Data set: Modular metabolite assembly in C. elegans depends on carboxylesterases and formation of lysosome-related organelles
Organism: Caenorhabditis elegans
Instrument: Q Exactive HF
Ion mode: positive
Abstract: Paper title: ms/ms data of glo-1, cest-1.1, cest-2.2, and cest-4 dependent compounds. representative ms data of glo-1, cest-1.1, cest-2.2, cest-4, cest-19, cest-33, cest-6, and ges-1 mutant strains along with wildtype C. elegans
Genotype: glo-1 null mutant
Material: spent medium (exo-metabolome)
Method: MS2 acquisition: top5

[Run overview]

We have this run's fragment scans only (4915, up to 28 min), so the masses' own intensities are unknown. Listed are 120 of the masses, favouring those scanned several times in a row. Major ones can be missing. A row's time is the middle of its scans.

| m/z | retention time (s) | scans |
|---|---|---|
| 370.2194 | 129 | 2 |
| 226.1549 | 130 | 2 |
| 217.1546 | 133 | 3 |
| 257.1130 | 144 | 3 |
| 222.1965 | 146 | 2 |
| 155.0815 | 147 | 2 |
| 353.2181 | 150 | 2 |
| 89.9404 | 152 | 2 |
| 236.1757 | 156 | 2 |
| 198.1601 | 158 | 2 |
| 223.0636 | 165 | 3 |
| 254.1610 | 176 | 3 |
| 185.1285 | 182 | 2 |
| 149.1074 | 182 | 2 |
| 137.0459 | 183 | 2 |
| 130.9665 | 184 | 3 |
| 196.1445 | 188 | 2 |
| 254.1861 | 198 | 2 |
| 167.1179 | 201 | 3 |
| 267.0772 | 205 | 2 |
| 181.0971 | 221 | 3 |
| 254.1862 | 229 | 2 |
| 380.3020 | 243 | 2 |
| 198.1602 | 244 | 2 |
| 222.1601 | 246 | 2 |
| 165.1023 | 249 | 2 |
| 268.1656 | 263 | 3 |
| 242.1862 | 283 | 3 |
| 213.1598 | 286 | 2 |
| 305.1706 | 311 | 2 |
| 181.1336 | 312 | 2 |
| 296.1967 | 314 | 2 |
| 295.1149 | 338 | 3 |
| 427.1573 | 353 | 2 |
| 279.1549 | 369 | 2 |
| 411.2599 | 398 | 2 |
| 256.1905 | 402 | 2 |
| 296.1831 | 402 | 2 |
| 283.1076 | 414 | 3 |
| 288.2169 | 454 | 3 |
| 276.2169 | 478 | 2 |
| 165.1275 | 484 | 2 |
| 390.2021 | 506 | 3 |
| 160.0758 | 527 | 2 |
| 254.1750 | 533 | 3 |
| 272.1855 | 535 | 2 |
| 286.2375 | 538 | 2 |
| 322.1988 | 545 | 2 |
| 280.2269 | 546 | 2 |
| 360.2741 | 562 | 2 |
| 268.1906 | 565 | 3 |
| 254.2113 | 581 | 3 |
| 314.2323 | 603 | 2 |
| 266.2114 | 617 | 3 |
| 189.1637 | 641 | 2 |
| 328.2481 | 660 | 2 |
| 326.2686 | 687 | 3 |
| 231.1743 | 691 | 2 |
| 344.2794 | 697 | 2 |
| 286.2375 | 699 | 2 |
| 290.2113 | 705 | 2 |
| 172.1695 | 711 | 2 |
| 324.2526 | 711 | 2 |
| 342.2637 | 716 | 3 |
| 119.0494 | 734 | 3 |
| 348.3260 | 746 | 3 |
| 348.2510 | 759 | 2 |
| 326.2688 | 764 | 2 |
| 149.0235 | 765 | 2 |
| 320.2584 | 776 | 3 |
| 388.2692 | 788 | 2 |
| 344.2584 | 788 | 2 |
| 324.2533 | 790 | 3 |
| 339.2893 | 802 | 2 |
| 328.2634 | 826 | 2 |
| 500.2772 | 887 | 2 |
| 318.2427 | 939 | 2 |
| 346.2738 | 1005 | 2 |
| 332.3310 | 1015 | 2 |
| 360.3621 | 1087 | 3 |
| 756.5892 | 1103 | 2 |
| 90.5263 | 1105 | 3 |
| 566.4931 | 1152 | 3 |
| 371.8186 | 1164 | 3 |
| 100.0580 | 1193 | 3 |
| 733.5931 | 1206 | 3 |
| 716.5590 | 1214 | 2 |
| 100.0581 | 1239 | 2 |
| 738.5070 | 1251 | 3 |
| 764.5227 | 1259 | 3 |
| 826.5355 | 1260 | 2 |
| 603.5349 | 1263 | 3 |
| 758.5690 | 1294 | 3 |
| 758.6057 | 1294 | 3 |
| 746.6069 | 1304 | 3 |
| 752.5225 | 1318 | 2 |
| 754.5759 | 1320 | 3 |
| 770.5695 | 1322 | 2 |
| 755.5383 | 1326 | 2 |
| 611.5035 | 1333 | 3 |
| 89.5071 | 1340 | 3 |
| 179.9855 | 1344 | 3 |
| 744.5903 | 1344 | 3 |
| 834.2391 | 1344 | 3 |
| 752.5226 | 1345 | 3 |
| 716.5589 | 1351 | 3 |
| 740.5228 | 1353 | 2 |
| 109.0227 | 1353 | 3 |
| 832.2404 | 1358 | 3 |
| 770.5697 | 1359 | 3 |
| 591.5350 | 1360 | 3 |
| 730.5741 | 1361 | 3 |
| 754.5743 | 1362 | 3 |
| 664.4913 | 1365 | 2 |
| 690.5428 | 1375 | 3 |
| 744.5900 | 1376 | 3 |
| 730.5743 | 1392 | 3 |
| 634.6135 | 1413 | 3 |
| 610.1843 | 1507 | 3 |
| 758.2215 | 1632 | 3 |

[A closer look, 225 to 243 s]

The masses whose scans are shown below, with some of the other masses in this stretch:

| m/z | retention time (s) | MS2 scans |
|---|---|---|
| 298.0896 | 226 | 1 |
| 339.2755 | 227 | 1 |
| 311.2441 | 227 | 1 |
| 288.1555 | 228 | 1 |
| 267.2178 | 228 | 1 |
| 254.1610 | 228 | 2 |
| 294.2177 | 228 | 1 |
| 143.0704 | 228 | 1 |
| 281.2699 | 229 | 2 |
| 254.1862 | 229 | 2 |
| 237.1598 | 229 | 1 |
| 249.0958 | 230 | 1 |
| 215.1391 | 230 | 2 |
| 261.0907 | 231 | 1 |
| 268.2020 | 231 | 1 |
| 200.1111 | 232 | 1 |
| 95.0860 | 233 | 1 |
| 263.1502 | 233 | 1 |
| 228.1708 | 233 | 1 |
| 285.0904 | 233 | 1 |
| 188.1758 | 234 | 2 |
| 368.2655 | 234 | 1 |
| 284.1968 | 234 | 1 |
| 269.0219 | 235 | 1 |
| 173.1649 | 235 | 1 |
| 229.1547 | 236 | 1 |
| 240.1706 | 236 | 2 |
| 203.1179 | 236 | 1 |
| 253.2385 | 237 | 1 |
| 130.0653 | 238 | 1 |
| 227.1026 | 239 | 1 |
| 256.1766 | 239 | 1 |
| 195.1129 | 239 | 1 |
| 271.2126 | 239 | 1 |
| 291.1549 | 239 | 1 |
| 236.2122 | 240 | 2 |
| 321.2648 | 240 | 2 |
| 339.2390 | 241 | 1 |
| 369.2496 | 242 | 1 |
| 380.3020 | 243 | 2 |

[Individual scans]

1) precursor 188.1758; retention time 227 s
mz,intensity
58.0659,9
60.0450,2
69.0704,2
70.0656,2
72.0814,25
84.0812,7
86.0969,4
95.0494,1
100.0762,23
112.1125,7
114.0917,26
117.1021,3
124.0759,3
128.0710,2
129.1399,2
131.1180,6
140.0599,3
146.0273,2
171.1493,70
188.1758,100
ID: [M+H]+ of N8-Acetylspermidine (C9H21N3O); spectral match. C(CCNCCCN)CN=C(C)O The spectrum does not separate it from N1-Acetylspermidine (CC(=O)NCCCNCCCCN). (Carboximidic acids and derivatives).
Peak formulas, by exact mass: 58.0659: C3H8N+; 72.0814: C4H10N+; 84.0812: C5H10N+; 100.0762: C5H10NO+; 112.1125: C7H14N+; 114.0917: C6H12NO+; 129.1399: C7H17N2+; 131.1180: C6H15N2O+; 171.1493: C9H19N2O+; 188.1758: C9H22N3O+ (precursor)

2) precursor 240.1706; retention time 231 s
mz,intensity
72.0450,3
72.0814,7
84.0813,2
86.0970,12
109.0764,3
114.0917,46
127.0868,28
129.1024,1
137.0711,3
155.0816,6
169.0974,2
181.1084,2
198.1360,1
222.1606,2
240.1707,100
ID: The ion is C12H22N3O2+. (p = 0.99).
Peak formulas, by exact mass: 72.0450: C3H6NO+; 72.0814: C4H10N+; 86.0970: C5H12N+; 109.0764: C6H9N2+; 114.0917: C6H12NO+; 127.0868: C6H11N2O+; 137.0711: C7H9N2O+; 155.0816: C7H11N2O2+; 169.0974: C8H13N2O2+; 222.1606: C12H20N3O+; 240.1707: C12H22N3O2+ (precursor)

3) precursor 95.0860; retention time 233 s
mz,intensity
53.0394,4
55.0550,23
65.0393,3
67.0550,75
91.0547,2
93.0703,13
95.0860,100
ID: The ion is C7H11+. (p = 1.00).
Peak formulas, by exact mass: 53.0394: C4H5+; 55.0550: C4H7+; 67.0550: C5H7+; 95.0860: C7H11+ (precursor)
Possible structures for C7H12O [M+H-H2O]+ (probability): 2E,4Z-Heptadien-1-ol, CCC=CC=CCO (0.13); other (0.87)

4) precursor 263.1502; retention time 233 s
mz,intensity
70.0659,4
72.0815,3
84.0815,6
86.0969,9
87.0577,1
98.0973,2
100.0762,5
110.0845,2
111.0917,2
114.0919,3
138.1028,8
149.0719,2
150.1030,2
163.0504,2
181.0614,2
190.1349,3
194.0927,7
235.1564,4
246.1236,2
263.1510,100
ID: Best ion formula, uncertain: C13H19N4O2+. (p = 0.85).
Peak formulas, by exact mass: 70.0659: C4H8N+; 72.0815: C4H10N+; 84.0815: C5H10N+; 86.0969: C5H12N+; 98.0973: C6H12N+; 100.0762: C5H10NO+; 111.0917: C6H11N2+; 114.0919: C6H12NO+; 138.1028: C7H12N3+; 149.0719: C8H9N2O+; 150.1030: C8H12N3+; 163.0504: C8H7N2O2+; 190.1349: C11H16N3+; 194.0927: C9H12N3O2+; 235.1564: C12H19N4O+; 263.1510: C13H19N4O2+ (precursor)

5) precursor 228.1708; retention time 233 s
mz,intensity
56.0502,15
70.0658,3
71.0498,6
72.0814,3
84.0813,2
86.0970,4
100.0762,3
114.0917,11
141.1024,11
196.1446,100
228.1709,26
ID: Likely formula C11H21N3O2 ([M+H]+, ion C11H22N3O2+). (p = 0.83).
Peak formulas, by exact mass: 56.0502: C3H6N+; 71.0498: C4H7O+; 86.0970: C5H12N+; 114.0917: C6H12NO+; 141.1024: C7H13N2O+; 196.1446: C10H18N3O+; 228.1709: C11H22N3O2+ (precursor)

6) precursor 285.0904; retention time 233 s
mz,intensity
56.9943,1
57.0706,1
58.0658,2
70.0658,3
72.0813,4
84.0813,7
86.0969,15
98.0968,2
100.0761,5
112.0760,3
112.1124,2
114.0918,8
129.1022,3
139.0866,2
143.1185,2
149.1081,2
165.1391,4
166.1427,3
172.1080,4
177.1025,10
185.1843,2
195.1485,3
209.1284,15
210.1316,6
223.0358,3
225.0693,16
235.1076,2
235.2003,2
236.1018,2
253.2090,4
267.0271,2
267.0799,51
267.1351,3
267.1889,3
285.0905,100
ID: Precursor loses H2O to 267.0799, C2H4O2 to 225.0693. Low-mass fragments fit 165.1391 C10H17N2+, 114.0918 C6H12NO+, 112.0760 C6H10NO+, 100.0761 C5H10NO+, 86.0969 C5H12N+, 84.0813 C5H10N+, 72.0813 C4H10N+, 70.0658 C4H8N+. Possible markers: 86.0969 (leucine or isoleucine immonium).

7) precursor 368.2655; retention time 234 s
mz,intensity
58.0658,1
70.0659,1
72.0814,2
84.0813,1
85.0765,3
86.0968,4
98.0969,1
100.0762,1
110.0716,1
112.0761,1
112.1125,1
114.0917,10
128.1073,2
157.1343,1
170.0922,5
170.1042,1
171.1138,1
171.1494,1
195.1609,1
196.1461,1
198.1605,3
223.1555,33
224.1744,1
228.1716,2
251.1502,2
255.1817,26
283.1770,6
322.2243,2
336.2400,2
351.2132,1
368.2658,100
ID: Best ion formula, uncertain: C18H34N5O3+. (p = 0.59).
Peak formulas, by exact mass: 72.0814: C4H10N+; 85.0765: C4H9N2+; 86.0968: C5H12N+; 98.0969: C6H12N+; 100.0762: C5H10NO+; 114.0917: C6H12NO+; 128.1073: C7H14NO+; 170.0922: C7H12N3O2+; 195.1609: C10H19N4+; 198.1605: C10H20N3O+; 223.1555: C11H19N4O+; 228.1716: C11H22N3O2+; 255.1817: C12H23N4O2+; 283.1770: C13H23N4O3+; 322.2243: C16H28N5O2+; 336.2400: C17H30N5O2+; 368.2658: C18H34N5O3+ (precursor)

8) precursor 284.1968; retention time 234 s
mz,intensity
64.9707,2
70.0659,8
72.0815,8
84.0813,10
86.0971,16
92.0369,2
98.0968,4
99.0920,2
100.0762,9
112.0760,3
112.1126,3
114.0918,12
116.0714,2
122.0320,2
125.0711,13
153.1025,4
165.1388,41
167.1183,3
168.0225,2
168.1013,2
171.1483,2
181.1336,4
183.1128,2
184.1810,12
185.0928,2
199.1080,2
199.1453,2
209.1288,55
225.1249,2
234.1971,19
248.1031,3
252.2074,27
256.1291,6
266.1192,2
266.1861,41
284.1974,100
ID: Best ion formula, uncertain: C14H26N3O3+. (p = 0.83).
Peak formulas, by exact mass: 70.0659: C4H8N+; 72.0815: C4H10N+; 84.0813: C5H10N+; 86.0971: C5H12N+; 98.0968: C6H12N+; 100.0762: C5H10NO+; 112.0760: C6H10NO+; 112.1126: C7H14N+; 114.0918: C6H12NO+; 125.0711: C6H9N2O+; 153.1025: C8H13N2O+; 165.1388: C10H17N2+; 167.1183: C9H15N2O+; 181.1336: C10H17N2O+; 183.1128: C9H15N2O2+; 184.1810: C10H22N3+; 199.1080: C9H15N2O3+; 209.1288: C11H17N2O2+; 225.1249: C11H17N2O3+; 284.1974: C14H26N3O3+ (precursor)

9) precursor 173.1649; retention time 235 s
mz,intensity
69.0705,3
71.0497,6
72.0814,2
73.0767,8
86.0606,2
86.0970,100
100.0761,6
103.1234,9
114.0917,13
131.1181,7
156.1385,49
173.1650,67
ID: Likely formula C9H20N2O ([M+H]+, ion C9H21N2O+). (p = 0.98). Likely class: Carboximidic acids and derivatives.
Peak formulas, by exact mass: 71.0497: C4H7O+; 73.0767: C3H9N2+; 86.0970: C5H12N+; 100.0761: C5H10NO+; 103.1234: C5H15N2+; 114.0917: C6H12NO+; 131.1181: C6H15N2O+; 156.1385: C9H18NO+; 173.1650: C9H21N2O+ (precursor)
Possible structures for C9H20N2O [M+H]+ (probability): N-(5-aminopentyl)butanamide, CCCC(=O)NCCCCCN (in silico) (0.11); N-(5-aminopentyl)-2-methylpropanamide, CC(C)C(=O)NCCCCCN (0.05); other (0.84)

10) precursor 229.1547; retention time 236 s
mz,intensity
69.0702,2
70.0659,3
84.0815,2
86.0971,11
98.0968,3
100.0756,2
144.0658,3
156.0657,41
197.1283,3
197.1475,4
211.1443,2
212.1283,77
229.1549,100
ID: The ion is C11H21N2O3+. (p = 0.95).
Peak formulas, by exact mass: 70.0659: C4H8N+; 86.0971: C5H12N+; 144.0658: C6H10NO3+; 156.0657: C7H10NO3+; 212.1283: C11H18NO3+; 229.1549: C11H21N2O3+ (precursor)
Possible structures for C11H20N2O3 [M+H]+ (probability): NCCCCCNC(=O)CC=CCC(=O)O (in silico) (0.08); NCCCCCN1CC(C(=O)O)CCC1=O (in silico) (0.06); other (0.86)

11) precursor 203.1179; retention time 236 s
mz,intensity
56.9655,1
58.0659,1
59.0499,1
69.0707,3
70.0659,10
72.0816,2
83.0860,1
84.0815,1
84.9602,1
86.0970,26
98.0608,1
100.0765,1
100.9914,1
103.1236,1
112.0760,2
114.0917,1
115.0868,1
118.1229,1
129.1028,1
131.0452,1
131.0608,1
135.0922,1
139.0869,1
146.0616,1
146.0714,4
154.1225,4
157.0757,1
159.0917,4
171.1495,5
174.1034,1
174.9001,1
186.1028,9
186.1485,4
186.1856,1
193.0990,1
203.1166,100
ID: Low-mass fragments fit 135.0922 C8H11N2+, 131.0608 C8H7N2+, 86.0970 C5H12N+, 84.0815 C5H10N+, 72.0816 C4H10N+, 70.0659 C4H8N+, 69.0707 C5H9+. Possible markers: 86.0970 (leucine or isoleucine immonium), 70.0659 (proline immonium).

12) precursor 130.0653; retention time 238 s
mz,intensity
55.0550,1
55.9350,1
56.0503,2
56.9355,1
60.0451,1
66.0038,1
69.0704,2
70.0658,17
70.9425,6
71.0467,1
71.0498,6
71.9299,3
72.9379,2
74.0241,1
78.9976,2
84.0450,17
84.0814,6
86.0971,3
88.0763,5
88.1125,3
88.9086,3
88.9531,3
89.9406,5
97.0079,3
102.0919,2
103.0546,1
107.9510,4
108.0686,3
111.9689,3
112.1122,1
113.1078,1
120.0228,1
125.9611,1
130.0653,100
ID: Best ion formula, uncertain: C9H8N+.

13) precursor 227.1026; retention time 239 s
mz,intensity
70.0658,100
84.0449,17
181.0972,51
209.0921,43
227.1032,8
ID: The ion is C10H15N2O4+. (p = 1.00). Likely class: Carboxylic acids and derivatives. May be an in-source fragment.
Peak formulas, by exact mass: 70.0658: C4H8N+; 84.0449: C4H6NO+; 181.0972: C9H13N2O2+; 209.0921: C10H13N2O3+; 227.1032: C10H15N2O4+ (precursor)

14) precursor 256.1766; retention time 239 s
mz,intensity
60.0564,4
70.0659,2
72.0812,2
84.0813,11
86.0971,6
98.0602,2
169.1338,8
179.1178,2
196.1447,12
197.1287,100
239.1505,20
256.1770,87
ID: Likely formula C11H21N5O2 ([M+H]+, ion C11H22N5O2+). (p = 0.97). Likely class: Carboxylic acids and derivatives.
Peak formulas, by exact mass: 84.0813: C5H10N+; 86.0971: C5H12N+; 169.1338: C9H17N2O+; 196.1447: C10H18N3O+; 197.1287: C10H17N2O2+; 239.1505: C11H19N4O2+; 256.1770: C11H22N5O2+ (precursor)
Possible structures for C11H21N5O2 [M+H]+ (probability): CC(C)C1NC(=O)C(CCCNC(=N)N)NC1=O (in silico) (0.18); other (0.82)

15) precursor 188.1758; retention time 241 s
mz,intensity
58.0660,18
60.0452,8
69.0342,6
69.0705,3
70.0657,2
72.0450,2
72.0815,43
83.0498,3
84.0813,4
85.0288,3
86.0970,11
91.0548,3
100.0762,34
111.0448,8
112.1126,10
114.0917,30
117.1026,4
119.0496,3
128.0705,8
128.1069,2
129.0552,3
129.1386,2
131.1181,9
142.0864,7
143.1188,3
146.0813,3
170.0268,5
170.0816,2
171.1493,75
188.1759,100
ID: N8-Acetylspermidine, CC(=O)NCCCCNCCCN; C9H21N3O, [M+H]+. No standard was run. (p = 0.93). Likely class: Carboximidic acids and derivatives.
Peak formulas, by exact mass: 58.0660: C3H8N+; 60.0452: C2H6NO+; 69.0342: C4H5O+; 69.0705: C5H9+; 72.0815: C4H10N+; 84.0813: C5H10N+; 86.0970: C5H12N+; 91.0548: C7H7+; 100.0762: C5H10NO+ (piece *CCCNC(C)=O); 112.1126: C7H14N+; 114.0917: C6H12NO+ (piece *CCCCNC(C)=O); 117.1026: C5H13N2O+; 131.1181: C6H15N2O+ (piece *NCCCCNC(C)=O); 171.1493: C9H19N2O+; 188.1759: C9H22N3O+ (precursor)
Possible structures for C9H21N3O [M+H]+ (probability): N8-Acetylspermidine, CC(=O)NCCCCNCCCN (0.93); other (0.07)

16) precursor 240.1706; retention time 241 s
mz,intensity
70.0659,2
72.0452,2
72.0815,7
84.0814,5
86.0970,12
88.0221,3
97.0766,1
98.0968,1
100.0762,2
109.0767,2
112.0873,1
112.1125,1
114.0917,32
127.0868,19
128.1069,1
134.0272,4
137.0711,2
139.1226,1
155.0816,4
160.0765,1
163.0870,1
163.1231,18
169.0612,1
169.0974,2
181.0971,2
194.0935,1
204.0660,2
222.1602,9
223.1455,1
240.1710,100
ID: The ion is C12H22N3O2+. (p = 0.99).
Peak formulas, by exact mass: 70.0659: C4H8N+; 72.0452: C3H6NO+; 72.0815: C4H10N+; 84.0814: C5H10N+; 86.0970: C5H12N+; 100.0762: C5H10NO+; 109.0767: C6H9N2+; 114.0917: C6H12NO+; 127.0868: C6H11N2O+; 137.0711: C7H9N2O+; 155.0816: C7H11N2O2+; 163.1231: C10H15N2+; 169.0974: C8H13N2O2+; 181.0971: C9H13N2O2+; 222.1602: C12H20N3O+; 240.1710: C12H22N3O2+ (precursor)

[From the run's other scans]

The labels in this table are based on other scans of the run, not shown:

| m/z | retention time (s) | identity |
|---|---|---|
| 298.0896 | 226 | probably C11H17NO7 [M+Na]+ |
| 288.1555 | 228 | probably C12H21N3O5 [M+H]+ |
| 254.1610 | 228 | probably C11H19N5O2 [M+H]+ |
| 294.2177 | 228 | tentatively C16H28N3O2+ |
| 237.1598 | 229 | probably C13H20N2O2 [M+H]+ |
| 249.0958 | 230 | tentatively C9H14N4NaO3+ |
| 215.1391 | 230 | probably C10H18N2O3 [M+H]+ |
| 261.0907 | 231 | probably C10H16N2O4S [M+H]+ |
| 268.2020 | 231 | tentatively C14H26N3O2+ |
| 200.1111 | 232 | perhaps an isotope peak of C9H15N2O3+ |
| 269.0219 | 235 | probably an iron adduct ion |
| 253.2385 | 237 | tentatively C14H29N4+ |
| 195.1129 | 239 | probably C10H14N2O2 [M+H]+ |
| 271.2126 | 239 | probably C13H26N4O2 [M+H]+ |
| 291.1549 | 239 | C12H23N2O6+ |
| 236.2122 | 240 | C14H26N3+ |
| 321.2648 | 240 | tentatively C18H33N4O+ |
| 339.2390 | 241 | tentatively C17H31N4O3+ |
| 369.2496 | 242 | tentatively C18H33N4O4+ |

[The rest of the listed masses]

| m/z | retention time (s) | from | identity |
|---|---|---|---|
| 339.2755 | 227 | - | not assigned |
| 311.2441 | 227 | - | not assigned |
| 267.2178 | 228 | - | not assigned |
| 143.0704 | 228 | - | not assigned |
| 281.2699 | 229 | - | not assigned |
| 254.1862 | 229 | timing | probably [M+NH4]+ of the molecule that gives 237.1598 (C13H20N2O2) |
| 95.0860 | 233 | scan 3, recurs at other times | C7H11+ (perhaps background, or a peak's tail) |
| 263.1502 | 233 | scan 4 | tentatively C13H19N4O2+ |
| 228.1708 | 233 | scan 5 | probably C11H21N3O2 [M+H]+ |
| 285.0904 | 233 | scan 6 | not assigned |
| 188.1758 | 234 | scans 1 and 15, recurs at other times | putatively N8-Acetylspermidine or an isomer, C9H21N3O [M+H]+ (perhaps background, or a peak's tail) |
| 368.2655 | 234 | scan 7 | tentatively C18H34N5O3+ |
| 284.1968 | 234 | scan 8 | tentatively C14H26N3O3+ |
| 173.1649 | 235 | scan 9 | probably C9H20N2O [M+H]+ |
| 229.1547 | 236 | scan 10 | C11H21N2O3+ |
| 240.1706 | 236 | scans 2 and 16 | C12H22N3O2+ |
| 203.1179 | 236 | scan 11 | not assigned |
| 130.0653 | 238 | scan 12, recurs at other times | tentatively C9H8N+ (perhaps background, or a peak's tail) |
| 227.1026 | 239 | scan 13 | C10H15N2O4+ |
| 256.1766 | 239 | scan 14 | probably C11H21N5O2 [M+H]+ |
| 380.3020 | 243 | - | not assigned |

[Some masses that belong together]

- At 229 s, 2 masses probably come from one molecule, C13H20N2O2: 237.1598 [M+H]+ and 254.1862 [M+NH4]+.